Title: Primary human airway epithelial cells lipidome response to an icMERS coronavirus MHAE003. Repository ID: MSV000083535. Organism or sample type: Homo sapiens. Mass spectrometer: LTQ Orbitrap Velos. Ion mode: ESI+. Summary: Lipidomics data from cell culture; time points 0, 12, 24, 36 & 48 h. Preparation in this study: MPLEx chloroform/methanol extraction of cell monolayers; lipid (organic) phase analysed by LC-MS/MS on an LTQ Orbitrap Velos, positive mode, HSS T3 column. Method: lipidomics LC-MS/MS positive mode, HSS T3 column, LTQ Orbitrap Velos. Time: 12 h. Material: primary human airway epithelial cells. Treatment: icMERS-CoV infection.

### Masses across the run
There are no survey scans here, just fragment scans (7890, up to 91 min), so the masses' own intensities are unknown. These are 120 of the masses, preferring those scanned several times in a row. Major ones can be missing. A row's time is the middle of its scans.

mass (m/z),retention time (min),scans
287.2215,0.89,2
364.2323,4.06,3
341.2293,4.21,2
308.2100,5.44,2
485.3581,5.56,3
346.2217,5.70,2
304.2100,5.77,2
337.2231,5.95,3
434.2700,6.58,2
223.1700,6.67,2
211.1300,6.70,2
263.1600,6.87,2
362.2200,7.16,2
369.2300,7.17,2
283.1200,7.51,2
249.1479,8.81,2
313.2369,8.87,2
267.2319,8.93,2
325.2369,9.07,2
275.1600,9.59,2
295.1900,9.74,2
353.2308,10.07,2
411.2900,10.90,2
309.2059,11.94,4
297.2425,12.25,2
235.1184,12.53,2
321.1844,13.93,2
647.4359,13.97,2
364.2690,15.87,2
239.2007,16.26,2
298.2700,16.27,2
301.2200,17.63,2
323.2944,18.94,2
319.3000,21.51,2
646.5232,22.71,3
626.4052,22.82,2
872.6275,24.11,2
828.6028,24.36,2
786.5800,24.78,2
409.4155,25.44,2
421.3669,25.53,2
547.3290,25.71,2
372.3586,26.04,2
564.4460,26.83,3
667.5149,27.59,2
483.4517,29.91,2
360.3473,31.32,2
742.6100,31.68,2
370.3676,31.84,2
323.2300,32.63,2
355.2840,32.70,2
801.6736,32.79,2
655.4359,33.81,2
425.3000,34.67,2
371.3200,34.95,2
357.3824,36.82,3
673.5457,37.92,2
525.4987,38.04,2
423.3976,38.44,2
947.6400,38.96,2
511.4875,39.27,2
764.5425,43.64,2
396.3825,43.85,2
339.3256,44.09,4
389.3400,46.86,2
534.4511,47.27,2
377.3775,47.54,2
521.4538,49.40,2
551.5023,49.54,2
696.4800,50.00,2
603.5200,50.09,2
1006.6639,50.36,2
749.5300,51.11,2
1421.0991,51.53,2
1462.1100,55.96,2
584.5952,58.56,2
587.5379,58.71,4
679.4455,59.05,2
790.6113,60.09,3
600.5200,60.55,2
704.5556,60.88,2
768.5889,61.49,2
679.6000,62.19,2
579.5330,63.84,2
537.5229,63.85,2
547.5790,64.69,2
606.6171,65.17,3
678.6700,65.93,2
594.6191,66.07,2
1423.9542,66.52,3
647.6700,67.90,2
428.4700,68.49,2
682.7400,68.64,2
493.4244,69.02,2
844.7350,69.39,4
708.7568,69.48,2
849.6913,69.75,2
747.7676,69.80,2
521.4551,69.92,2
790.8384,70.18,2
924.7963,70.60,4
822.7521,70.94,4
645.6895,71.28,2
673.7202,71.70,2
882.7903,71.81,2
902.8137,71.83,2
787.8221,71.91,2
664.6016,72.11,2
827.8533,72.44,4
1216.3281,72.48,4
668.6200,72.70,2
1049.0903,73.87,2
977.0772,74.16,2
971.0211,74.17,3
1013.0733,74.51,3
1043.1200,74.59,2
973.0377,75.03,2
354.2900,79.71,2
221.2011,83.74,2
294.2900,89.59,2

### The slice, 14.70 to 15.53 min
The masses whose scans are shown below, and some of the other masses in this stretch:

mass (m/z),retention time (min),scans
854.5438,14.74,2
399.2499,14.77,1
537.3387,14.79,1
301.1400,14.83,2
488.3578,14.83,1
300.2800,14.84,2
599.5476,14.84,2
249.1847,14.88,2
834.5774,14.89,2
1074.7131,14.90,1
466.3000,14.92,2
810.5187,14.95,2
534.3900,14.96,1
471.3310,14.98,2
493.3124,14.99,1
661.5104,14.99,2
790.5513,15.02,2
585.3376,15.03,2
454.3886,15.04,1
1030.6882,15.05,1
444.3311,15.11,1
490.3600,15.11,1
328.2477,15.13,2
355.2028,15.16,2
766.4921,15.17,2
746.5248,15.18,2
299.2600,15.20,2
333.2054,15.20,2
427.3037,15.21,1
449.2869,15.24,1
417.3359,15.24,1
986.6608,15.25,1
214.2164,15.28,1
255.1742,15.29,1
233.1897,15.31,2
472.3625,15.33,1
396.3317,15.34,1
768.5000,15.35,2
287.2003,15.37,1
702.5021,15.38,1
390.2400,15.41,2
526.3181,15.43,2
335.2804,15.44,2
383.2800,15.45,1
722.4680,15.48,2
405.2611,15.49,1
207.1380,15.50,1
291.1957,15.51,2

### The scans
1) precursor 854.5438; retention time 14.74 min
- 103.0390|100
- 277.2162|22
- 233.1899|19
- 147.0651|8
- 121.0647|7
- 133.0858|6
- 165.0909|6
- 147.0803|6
[M+NH4]+ of C42H76O16; a weak lead is CCCCCCCCc1ccc(OCCOCCOCCOCCOCCOCCOCCOCCOCCOCCOCCOCCOCCOCC(=O)O)cc1 or something close to it.
Peak assignments: 277.2162 = C18H29O2+ | 233.1899 = C16H25O+ | 165.0909 = C10H13O2+ | 147.0803 = C10H11O+ | 147.0651 = C6H11O4+ | 133.0858 = C6H13O3+ | 121.0647 = C8H9O+ | 103.0390 = C4H7O3+

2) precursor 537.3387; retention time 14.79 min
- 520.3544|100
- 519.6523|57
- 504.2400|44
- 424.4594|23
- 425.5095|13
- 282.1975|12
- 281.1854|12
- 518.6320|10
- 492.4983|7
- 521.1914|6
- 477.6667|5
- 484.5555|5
Tentative composition C28H50NaO8+. Another ion of the same compound would help confirm this.

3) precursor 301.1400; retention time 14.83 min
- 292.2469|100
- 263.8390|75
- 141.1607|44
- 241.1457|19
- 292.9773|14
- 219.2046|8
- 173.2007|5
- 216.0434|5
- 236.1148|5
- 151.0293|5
Tentative composition C16H22NaO4+. This scan alone may not settle the call.

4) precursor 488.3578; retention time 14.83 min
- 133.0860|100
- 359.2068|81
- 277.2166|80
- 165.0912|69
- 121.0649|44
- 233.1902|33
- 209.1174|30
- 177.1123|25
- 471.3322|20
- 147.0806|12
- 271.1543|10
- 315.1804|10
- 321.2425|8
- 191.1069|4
Likely CC(C)(C)CC(C)(C)c1ccc(OCCOCCOCCOCCOCCOCCO)cc1 (C26H46O7, [M+NH4]+). Class: Benzene and substituted derivatives.
Possible structures for C26H46O7 [M+NH4]+ (probability): CC(C)(C)CC(C)(C)c1ccc(OCCOCCOCCOCCOCCOCCO)cc1 73% | not listed 27%
Peak assignments: 471.3322 = C26H47O7+ (loss of NH3) | 359.2068 = C18H31O7+ | 315.1804 = C16H27O6+ | 271.1543 = C14H23O5+ | 233.1902 = C16H25O+ | 209.1174 = C12H17O3+ | 191.1069 = C12H15O2+ | 165.0912 = C10H13O2+ | 147.0806 = C10H11O+ | 121.0649 = C8H9O+

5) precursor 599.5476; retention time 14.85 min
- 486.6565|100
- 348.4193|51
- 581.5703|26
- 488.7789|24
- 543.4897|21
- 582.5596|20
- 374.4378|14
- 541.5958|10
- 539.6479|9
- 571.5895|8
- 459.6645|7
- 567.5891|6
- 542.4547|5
Likely inorganic or metal-containing ion.

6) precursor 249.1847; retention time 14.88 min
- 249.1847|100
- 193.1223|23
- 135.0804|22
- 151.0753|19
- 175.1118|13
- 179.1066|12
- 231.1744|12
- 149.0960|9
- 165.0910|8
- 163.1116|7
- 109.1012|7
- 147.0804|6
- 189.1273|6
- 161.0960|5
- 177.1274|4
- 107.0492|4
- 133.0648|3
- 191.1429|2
C16H25O2+; most likely C16H24O2 as [M+H]+. No structure assigned.
Peak assignments: 249.1847 = C16H25O2+ (precursor) | 231.1744 = C16H23O+ (loss of H2O) | 193.1223 = C12H17O2+ (loss of C4H8) | 191.1429 = C13H19O+ (loss of C3H6O) | 189.1273 = C13H17O+ (loss of C3H8O) | 179.1066 = C11H15O2+ (loss of C5H10) | 177.1274 = C12H17O+ (loss of C4H8O) | 175.1118 = C12H15O+ (loss of C4H10O) | 165.0910 = C10H13O2+ (loss of C6H12) | 163.1116 = C11H15O+ (loss of C5H10O) | 161.0960 = C11H13O+ (loss of C5H12O) | 151.0753 = C9H11O2+ (loss of C7H14) | 149.0960 = C10H13O+ | 147.0804 = C10H11O+ | 135.0804 = C9H11O+ | 133.0648 = C9H9O+ | 109.1012 = C8H13+ | 107.0492 = C7H7O+

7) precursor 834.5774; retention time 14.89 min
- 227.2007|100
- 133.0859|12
[M+NH4]+ of C40H80O16; a weak lead is CCCCCCCCCCCC(=O)OCCOCCOCCOCCOCCOCCOCCOCCOCCOCCOCCOCCOCCOCCO or something close to it.
Peak assignments: 227.2007 = C14H27O2+ | 133.0859 = C6H13O3+

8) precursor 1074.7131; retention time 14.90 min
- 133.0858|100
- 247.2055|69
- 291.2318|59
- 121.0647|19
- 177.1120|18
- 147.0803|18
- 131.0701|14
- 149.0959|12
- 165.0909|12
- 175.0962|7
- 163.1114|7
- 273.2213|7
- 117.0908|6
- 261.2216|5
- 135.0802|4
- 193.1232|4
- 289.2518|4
Tentative composition C53H104NO20+.
Possible structures for C53H100O20 [M+NH4]+ (probability): CCCCCCCCCc1ccc(OCCOCCOCCOCCOCCOCCOCCOCCOCCOCCOCCOCCOCCOCCOCCOCCOCCOCCOCCO)cc1 44% | not listed 56%
Peak assignments: 291.2318 = C19H31O2+ | 289.2518 = C20H33O+ | 273.2213 = C19H29O+ | 261.2216 = C18H29O+ | 247.2055 = C17H27O+ | 193.1232 = C12H17O2+ | 177.1120 = C8H17O4+ | 175.0962 = C8H15O4+ | 165.0909 = C10H13O2+ | 163.1114 = C11H15O+ | 149.0959 = C10H13O+ | 147.0803 = C10H11O+ | 135.0802 = C9H11O+ | 133.0858 = C6H13O3+ | 131.0701 = C6H11O3+ | 121.0647 = C8H9O+ | 117.0908 = C6H13O2+

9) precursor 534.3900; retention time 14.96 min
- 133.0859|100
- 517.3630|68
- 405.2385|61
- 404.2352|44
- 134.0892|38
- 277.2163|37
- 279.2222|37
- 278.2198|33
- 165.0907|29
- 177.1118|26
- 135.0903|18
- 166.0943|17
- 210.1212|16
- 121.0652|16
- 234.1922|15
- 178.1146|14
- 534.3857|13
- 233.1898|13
Neutral losses: NH3 to 517.3630. Low-mass fragments fit 133.0859 C6H13O3+, 121.0652 C8H9O+. Ranked ion formulas (unconfirmed): C30H52N3O5+ 0.49. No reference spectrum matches.

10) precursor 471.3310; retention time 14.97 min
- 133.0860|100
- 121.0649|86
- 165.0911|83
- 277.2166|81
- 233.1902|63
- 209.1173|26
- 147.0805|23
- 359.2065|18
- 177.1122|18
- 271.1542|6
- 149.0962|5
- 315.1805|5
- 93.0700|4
Tentatively CC(C)(C)CC(C)(C)c1ccc(OCCOCCOCCOCCOCCOCCO)cc1 (C26H46O7, [M+H]+).
Possible structures for C26H46O7 [M+H]+ (probability): CC(C)(C)CC(C)(C)c1ccc(OCCOCCOCCOCCOCCOCCO)cc1 67% | not listed 33%
Peak assignments: 359.2065 = C18H31O7+ | 315.1805 = C16H27O6+ | 277.2166 = C18H29O2+ | 271.1542 = C14H23O5+ | 233.1902 = C16H25O+ | 209.1173 = C12H17O3+ | 165.0911 = C10H13O2+ | 149.0962 = C10H13O+ | 147.0805 = C10H11O+ | 121.0649 = C8H9O+ | 93.0700 = C7H9+

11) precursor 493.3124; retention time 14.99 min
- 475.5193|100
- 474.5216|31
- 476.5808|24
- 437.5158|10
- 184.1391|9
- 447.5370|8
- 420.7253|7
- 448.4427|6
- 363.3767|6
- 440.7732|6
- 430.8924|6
Comes out with scan 10, and the two masses fit one molecule, C26H46O7, as [M+H]+ there and [M+Na]+ here. The ion is then C26H46NaO7+.

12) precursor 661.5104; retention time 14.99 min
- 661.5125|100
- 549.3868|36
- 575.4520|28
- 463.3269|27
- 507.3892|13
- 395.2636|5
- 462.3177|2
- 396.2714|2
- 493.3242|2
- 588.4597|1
Likely inorganic or metal-containing ion. This scan alone may not settle the call.

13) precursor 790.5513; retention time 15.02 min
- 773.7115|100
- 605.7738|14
The ion is C38H80NO15+. This scan alone may not settle the call. Much of the strong signal is not assigned to this ion.

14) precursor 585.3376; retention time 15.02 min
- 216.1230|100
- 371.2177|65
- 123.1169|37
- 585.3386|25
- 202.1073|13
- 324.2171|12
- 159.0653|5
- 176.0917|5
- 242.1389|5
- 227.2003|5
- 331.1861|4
Low-mass fragments fit 123.1169 C9H15+. Ranked ion formulas (unconfirmed): C29H49N2O10+ 0.40. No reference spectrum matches.

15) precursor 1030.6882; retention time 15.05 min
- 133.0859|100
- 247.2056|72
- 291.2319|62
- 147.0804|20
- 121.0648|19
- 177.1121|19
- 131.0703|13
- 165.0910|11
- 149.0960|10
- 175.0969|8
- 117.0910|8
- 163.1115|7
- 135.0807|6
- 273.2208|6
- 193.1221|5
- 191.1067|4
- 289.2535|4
Tentatively CCCCCCCCCc1ccc(OCCOCCOCCOCCOCCOCCOCCOCCOCCOCCOCCOCCOCCOCCOCCOCCOCCOCCO)cc1 (C51H96O19, [M+NH4]+).
Possible structures for C51H96O19 [M+NH4]+ (probability): CCCCCCCCCc1ccc(OCCOCCOCCOCCOCCOCCOCCOCCOCCOCCOCCOCCOCCOCCOCCOCCOCCOCCO)cc1 68% | not listed 32%
Peak assignments: 291.2319 = C19H31O2+ | 289.2535 = C20H33O+ | 273.2208 = C19H29O+ | 247.2056 = C17H27O+ | 193.1221 = C12H17O2+ | 191.1067 = C12H15O2+ | 177.1121 = C8H17O4+ | 175.0969 = C8H15O4+ | 165.0910 = C10H13O2+ | 163.1115 = C11H15O+ | 149.0960 = C10H13O+ | 147.0804 = C10H11O+ | 135.0807 = C9H11O+ | 133.0859 = C6H13O3+ | 131.0703 = C6H11O3+ | 121.0648 = C8H9O+ | 117.0910 = C6H13O2+

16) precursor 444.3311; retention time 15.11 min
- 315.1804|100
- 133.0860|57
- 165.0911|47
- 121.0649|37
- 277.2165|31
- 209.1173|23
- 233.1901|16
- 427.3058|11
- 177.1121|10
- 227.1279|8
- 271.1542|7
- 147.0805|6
Likely CC(C)(C)CC(C)(C)c1ccc(OCCOCCOCCOCCOCCO)cc1 (C24H42O6, [M+NH4]+).
Possible structures for C24H42O6 [M+NH4]+ (probability): CC(C)(C)CC(C)(C)c1ccc(OCCOCCOCCOCCOCCO)cc1 75% | not listed 25%
Peak assignments: 427.3058 = C24H43O6+ (loss of NH3) | 315.1804 = C16H27O6+ | 271.1542 = C14H23O5+ | 233.1901 = C16H25O+ | 227.1279 = C12H19O4+ | 209.1173 = C12H17O3+ | 165.0911 = C10H13O2+ | 147.0805 = C10H11O+ | 121.0649 = C8H9O+

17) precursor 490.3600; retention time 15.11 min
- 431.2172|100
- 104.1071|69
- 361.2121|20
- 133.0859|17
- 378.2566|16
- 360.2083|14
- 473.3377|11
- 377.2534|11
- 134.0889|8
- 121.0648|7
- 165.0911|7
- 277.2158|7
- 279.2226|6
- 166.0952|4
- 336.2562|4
Low-mass fragments fit 133.0859 C6H13O3+, 121.0648 C8H9O+, 104.1071 C5H14NO+. No formula scored well. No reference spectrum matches.

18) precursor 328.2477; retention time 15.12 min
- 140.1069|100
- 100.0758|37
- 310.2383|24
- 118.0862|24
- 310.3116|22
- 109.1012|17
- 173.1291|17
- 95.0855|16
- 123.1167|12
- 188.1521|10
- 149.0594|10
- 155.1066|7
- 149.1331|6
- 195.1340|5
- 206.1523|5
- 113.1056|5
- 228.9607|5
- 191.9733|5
Tentative composition C18H34NO4+.
Peak assignments: 310.2383 = C18H32NO3+ (loss of H2O) | 155.1066 = C9H15O2+ | 149.1331 = C11H17+ | 149.0594 = C9H9O2+ | 140.1069 = C8H14NO+ | 123.1167 = C9H15+ | 118.0862 = C5H12NO2+ | 109.1012 = C8H13+ | 100.0758 = C5H10NO+ | 95.0855 = C7H11+

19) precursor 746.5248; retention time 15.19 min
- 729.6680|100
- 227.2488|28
Tentative composition C36H76NO14+. This scan alone may not settle the call. Much of the strong signal is not assigned to this ion.

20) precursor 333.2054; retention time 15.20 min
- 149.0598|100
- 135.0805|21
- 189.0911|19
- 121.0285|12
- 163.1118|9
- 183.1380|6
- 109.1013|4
The ion is C20H29O4+.
Peak assignments: 189.0911 = C12H13O2+ | 183.1380 = C11H19O2+ | 163.1118 = C11H15O+ | 149.0598 = C9H9O2+ | 135.0805 = C9H11O+ | 121.0285 = C7H5O2+ | 109.1013 = C8H13+

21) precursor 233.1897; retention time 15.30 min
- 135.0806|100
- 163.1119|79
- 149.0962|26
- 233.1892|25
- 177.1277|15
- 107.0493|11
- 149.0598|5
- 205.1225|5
The ion is C16H25O+.
Peak assignments: 233.1892 = C16H25O+ (precursor) | 177.1277 = C12H17O+ (loss of C4H8) | 163.1119 = C11H15O+ (loss of C5H10) | 149.0962 = C10H13O+ (loss of C6H12) | 135.0806 = C9H11O+ (loss of C7H14) | 107.0493 = C7H7O+

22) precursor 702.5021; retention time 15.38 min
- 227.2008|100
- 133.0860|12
Likely CCCCCCCCCCCC(=O)OCCOCCOCCOCCOCCOCCOCCOCCOCCOCCOCCO or a close isomer (C34H68O13, [M+NH4]+).
Peak assignments: 227.2008 = C14H27O2+ | 133.0860 = C6H13O3+

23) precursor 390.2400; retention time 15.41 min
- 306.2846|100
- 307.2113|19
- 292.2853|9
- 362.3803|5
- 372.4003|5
The ion is C21H32N3O4+. This scan alone may not settle the call. Much of the strong signal is not assigned to this ion.

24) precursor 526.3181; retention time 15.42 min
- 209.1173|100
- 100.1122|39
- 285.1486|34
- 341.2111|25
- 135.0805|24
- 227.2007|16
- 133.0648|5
The ion is C31H44NO6+. Class: Benzene and substituted derivatives.
Peak assignments: 341.2111 = C22H29O3+ | 285.1486 = C18H21O3+ | 227.2007 = C14H27O2+ | 209.1173 = C12H17O3+ | 135.0805 = C9H11O+ | 133.0648 = C9H9O+

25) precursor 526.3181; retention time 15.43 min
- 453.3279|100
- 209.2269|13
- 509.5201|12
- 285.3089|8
The ion is C31H44NO6+. This scan alone may not settle the call.

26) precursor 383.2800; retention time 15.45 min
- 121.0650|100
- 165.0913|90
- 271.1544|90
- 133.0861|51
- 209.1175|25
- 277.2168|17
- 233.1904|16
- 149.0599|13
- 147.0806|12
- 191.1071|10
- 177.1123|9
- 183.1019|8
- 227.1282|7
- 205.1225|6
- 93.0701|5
Likely Triton X-45(n=4), CC(C)(C)CC(C)(C)c1ccc(OCCOCCOCCOCCO)cc1 (C22H38O5, [M+H]+).
Possible structures for C22H38O5 [M+H]+ (probability): Triton X-45(n=4), CC(C)(C)CC(C)(C)c1ccc(OCCOCCOCCOCCO)cc1 75% | not listed 25%
Peak assignments: 277.2168 = C18H29O2+ | 271.1544 = C14H23O5+ | 233.1904 = C16H25O+ | 227.1282 = C12H19O4+ | 209.1175 = C12H17O3+ | 205.1225 = C13H17O2+ | 191.1071 = C12H15O2+ | 183.1019 = C10H15O3+ | 165.0913 = C10H13O2+ | 149.0599 = C9H9O2+ | 147.0806 = C10H11O+ | 121.0650 = C8H9O+ | 93.0701 = C7H9+

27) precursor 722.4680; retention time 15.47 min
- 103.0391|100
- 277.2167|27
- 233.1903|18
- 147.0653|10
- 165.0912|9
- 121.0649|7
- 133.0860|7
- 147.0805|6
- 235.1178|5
Tentatively CC(C)(C)CC(C)(C)c1ccc(OCCOCCOCCOCCOCCOCCOCCOCCOCCOCCOCC(=O)O)cc1 (C36H64O13, [M+NH4]+).
Possible structures for C36H64O13 [M+NH4]+ (probability): CC(C)(C)CC(C)(C)c1ccc(OCCOCCOCCOCCOCCOCCOCCOCCOCCOCCOCC(=O)O)cc1 54% | CCCCCCCCc1ccc(OCCOCCOCCOCCOCCOCCOCCOCCOCCOCCOCC(=O)O)cc1 14% | not listed 32%
Peak assignments: 277.2167 = C18H29O2+ | 235.1178 = C10H19O6+ | 233.1903 = C16H25O+ | 165.0912 = C10H13O2+ | 147.0805 = C10H11O+ | 147.0653 = C6H11O4+ | 133.0860 = C6H13O3+ | 121.0649 = C8H9O+ | 103.0391 = C4H7O3+

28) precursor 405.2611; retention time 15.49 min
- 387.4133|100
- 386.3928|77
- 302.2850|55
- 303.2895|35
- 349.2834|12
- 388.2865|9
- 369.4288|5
Elutes with scan 26, and together they fit one molecule, C22H38O5, as [M+H]+ there and [M+Na]+ here. So this ion is probably C22H38NaO5+.

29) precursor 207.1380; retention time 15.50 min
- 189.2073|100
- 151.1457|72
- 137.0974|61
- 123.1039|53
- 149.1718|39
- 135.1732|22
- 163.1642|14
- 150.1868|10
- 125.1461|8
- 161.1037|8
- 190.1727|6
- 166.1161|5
Tentative composition C13H19O2+. This scan alone may not settle the call. Much of the strong signal is not assigned to this ion.

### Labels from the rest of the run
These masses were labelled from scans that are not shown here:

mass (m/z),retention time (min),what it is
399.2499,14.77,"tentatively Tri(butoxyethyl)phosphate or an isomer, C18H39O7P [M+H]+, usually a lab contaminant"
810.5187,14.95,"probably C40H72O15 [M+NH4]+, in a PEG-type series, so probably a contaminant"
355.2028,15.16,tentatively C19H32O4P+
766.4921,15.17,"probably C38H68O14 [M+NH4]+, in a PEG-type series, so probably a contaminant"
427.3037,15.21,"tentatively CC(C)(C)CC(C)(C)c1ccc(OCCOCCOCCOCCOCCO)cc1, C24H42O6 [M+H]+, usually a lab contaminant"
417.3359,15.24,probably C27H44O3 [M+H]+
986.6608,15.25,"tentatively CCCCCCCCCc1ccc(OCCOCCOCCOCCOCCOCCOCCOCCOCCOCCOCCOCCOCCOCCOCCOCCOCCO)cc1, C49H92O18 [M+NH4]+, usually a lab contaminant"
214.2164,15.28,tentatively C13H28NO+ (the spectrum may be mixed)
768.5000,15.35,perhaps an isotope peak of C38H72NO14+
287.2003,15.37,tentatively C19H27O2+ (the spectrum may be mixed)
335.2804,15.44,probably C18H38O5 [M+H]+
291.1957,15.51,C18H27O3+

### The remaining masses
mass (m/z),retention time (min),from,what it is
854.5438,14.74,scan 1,"tentatively CCCCCCCCc1ccc(OCCOCCOCCOCCOCCOCCOCCOCCOCCOCCOCCOCCOCCOCC(=O)O)cc1 or an isomer, C42H76O16 [M+NH4]+, usually a lab contaminant"
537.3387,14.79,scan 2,tentatively C28H50NaO8+
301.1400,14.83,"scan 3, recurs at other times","tentatively C16H22NaO4+ (perhaps background, or a peak's tail)"
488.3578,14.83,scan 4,"likely CC(C)(C)CC(C)(C)c1ccc(OCCOCCOCCOCCOCCOCCO)cc1, C26H46O7 [M+NH4]+, usually a lab contaminant"
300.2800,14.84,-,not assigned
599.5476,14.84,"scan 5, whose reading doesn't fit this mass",not assigned
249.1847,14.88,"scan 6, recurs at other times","probably C16H24O2 [M+H]+ (perhaps background, or a peak's tail)"
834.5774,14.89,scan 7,"tentatively CCCCCCCCCCCC(=O)OCCOCCOCCOCCOCCOCCOCCOCCOCCOCCOCCOCCOCCOCCO or an isomer, C40H80O16 [M+NH4]+, usually a lab contaminant"
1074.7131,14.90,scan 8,tentatively C53H104NO20+
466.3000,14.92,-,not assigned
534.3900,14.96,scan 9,not assigned
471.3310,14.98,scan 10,"tentatively CC(C)(C)CC(C)(C)c1ccc(OCCOCCOCCOCCOCCOCCO)cc1, C26H46O7 [M+H]+, usually a lab contaminant"
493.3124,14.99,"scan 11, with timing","probably [M+Na]+ of the molecule that gives 471.3310 (C26H46O7), usually a lab contaminant"
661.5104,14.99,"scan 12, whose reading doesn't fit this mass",not assigned
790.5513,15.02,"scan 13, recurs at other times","probably C38H80NO15+ (the spectrum may be mixed) (perhaps background, or a peak's tail)"
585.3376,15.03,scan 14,not assigned
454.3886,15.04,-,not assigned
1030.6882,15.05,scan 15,"tentatively CCCCCCCCCc1ccc(OCCOCCOCCOCCOCCOCCOCCOCCOCCOCCOCCOCCOCCOCCOCCOCCOCCOCCO)cc1, C51H96O19 [M+NH4]+, usually a lab contaminant"
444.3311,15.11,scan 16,"likely CC(C)(C)CC(C)(C)c1ccc(OCCOCCOCCOCCOCCO)cc1, C24H42O6 [M+NH4]+, usually a lab contaminant"
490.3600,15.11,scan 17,not assigned
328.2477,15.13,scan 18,tentatively C18H34NO4+
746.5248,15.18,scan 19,tentatively C36H76NO14+ (the spectrum may be mixed)
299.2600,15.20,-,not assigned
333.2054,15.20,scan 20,C20H29O4+
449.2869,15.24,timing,"probably [M+Na]+ of the molecule that gives 427.3037 (tentatively CC(C)(C)CC(C)(C)c1ccc(OCCOCCOCCOCCOCCO)cc1), usually a lab contaminant"
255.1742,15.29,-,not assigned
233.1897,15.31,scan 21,C16H25O+
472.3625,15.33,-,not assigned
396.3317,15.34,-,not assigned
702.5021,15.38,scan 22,"likely CCCCCCCCCCCC(=O)OCCOCCOCCOCCOCCOCCOCCOCCOCCOCCOCCO or an isomer, C34H68O13 [M+NH4]+, usually a lab contaminant"
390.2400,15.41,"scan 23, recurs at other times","probably C21H32N3O4+ (the spectrum may be mixed) (perhaps background, or a peak's tail)"
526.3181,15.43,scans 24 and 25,C31H44NO6+
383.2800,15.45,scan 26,"likely Triton X-45(n=4), C22H38O5 [M+H]+, usually a lab contaminant"
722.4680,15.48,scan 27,"tentatively CC(C)(C)CC(C)(C)c1ccc(OCCOCCOCCOCCOCCOCCOCCOCCOCCOCCOCC(=O)O)cc1, C36H64O13 [M+NH4]+, usually a lab contaminant"
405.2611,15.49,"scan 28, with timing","probably [M+Na]+ of the molecule that gives 383.2800 (likely Triton X-45(n=4)), usually a lab contaminant"
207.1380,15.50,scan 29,tentatively C13H19O2+ (the spectrum may be mixed)

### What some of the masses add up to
- At 14.98 min, 2 masses probably come from one molecule, tentatively CC(C)(C)CC(C)(C)c1ccc(OCCOCCOCCOCCOCCOCCO)cc1 (C26H46O7), usually a lab contaminant: 471.3310 [M+H]+ and 493.3124 [M+Na]+.
- At 15.21 min, 2 masses probably come from one molecule, tentatively CC(C)(C)CC(C)(C)c1ccc(OCCOCCOCCOCCOCCO)cc1 (C24H42O6), usually a lab contaminant: 427.3037 [M+H]+ and 449.2869 [M+Na]+.
- At 15.45 min, 2 masses probably come from one molecule, likely Triton X-45(n=4) (C22H38O5), usually a lab contaminant: 383.2800 [M+H]+ and 405.2611 [M+Na]+.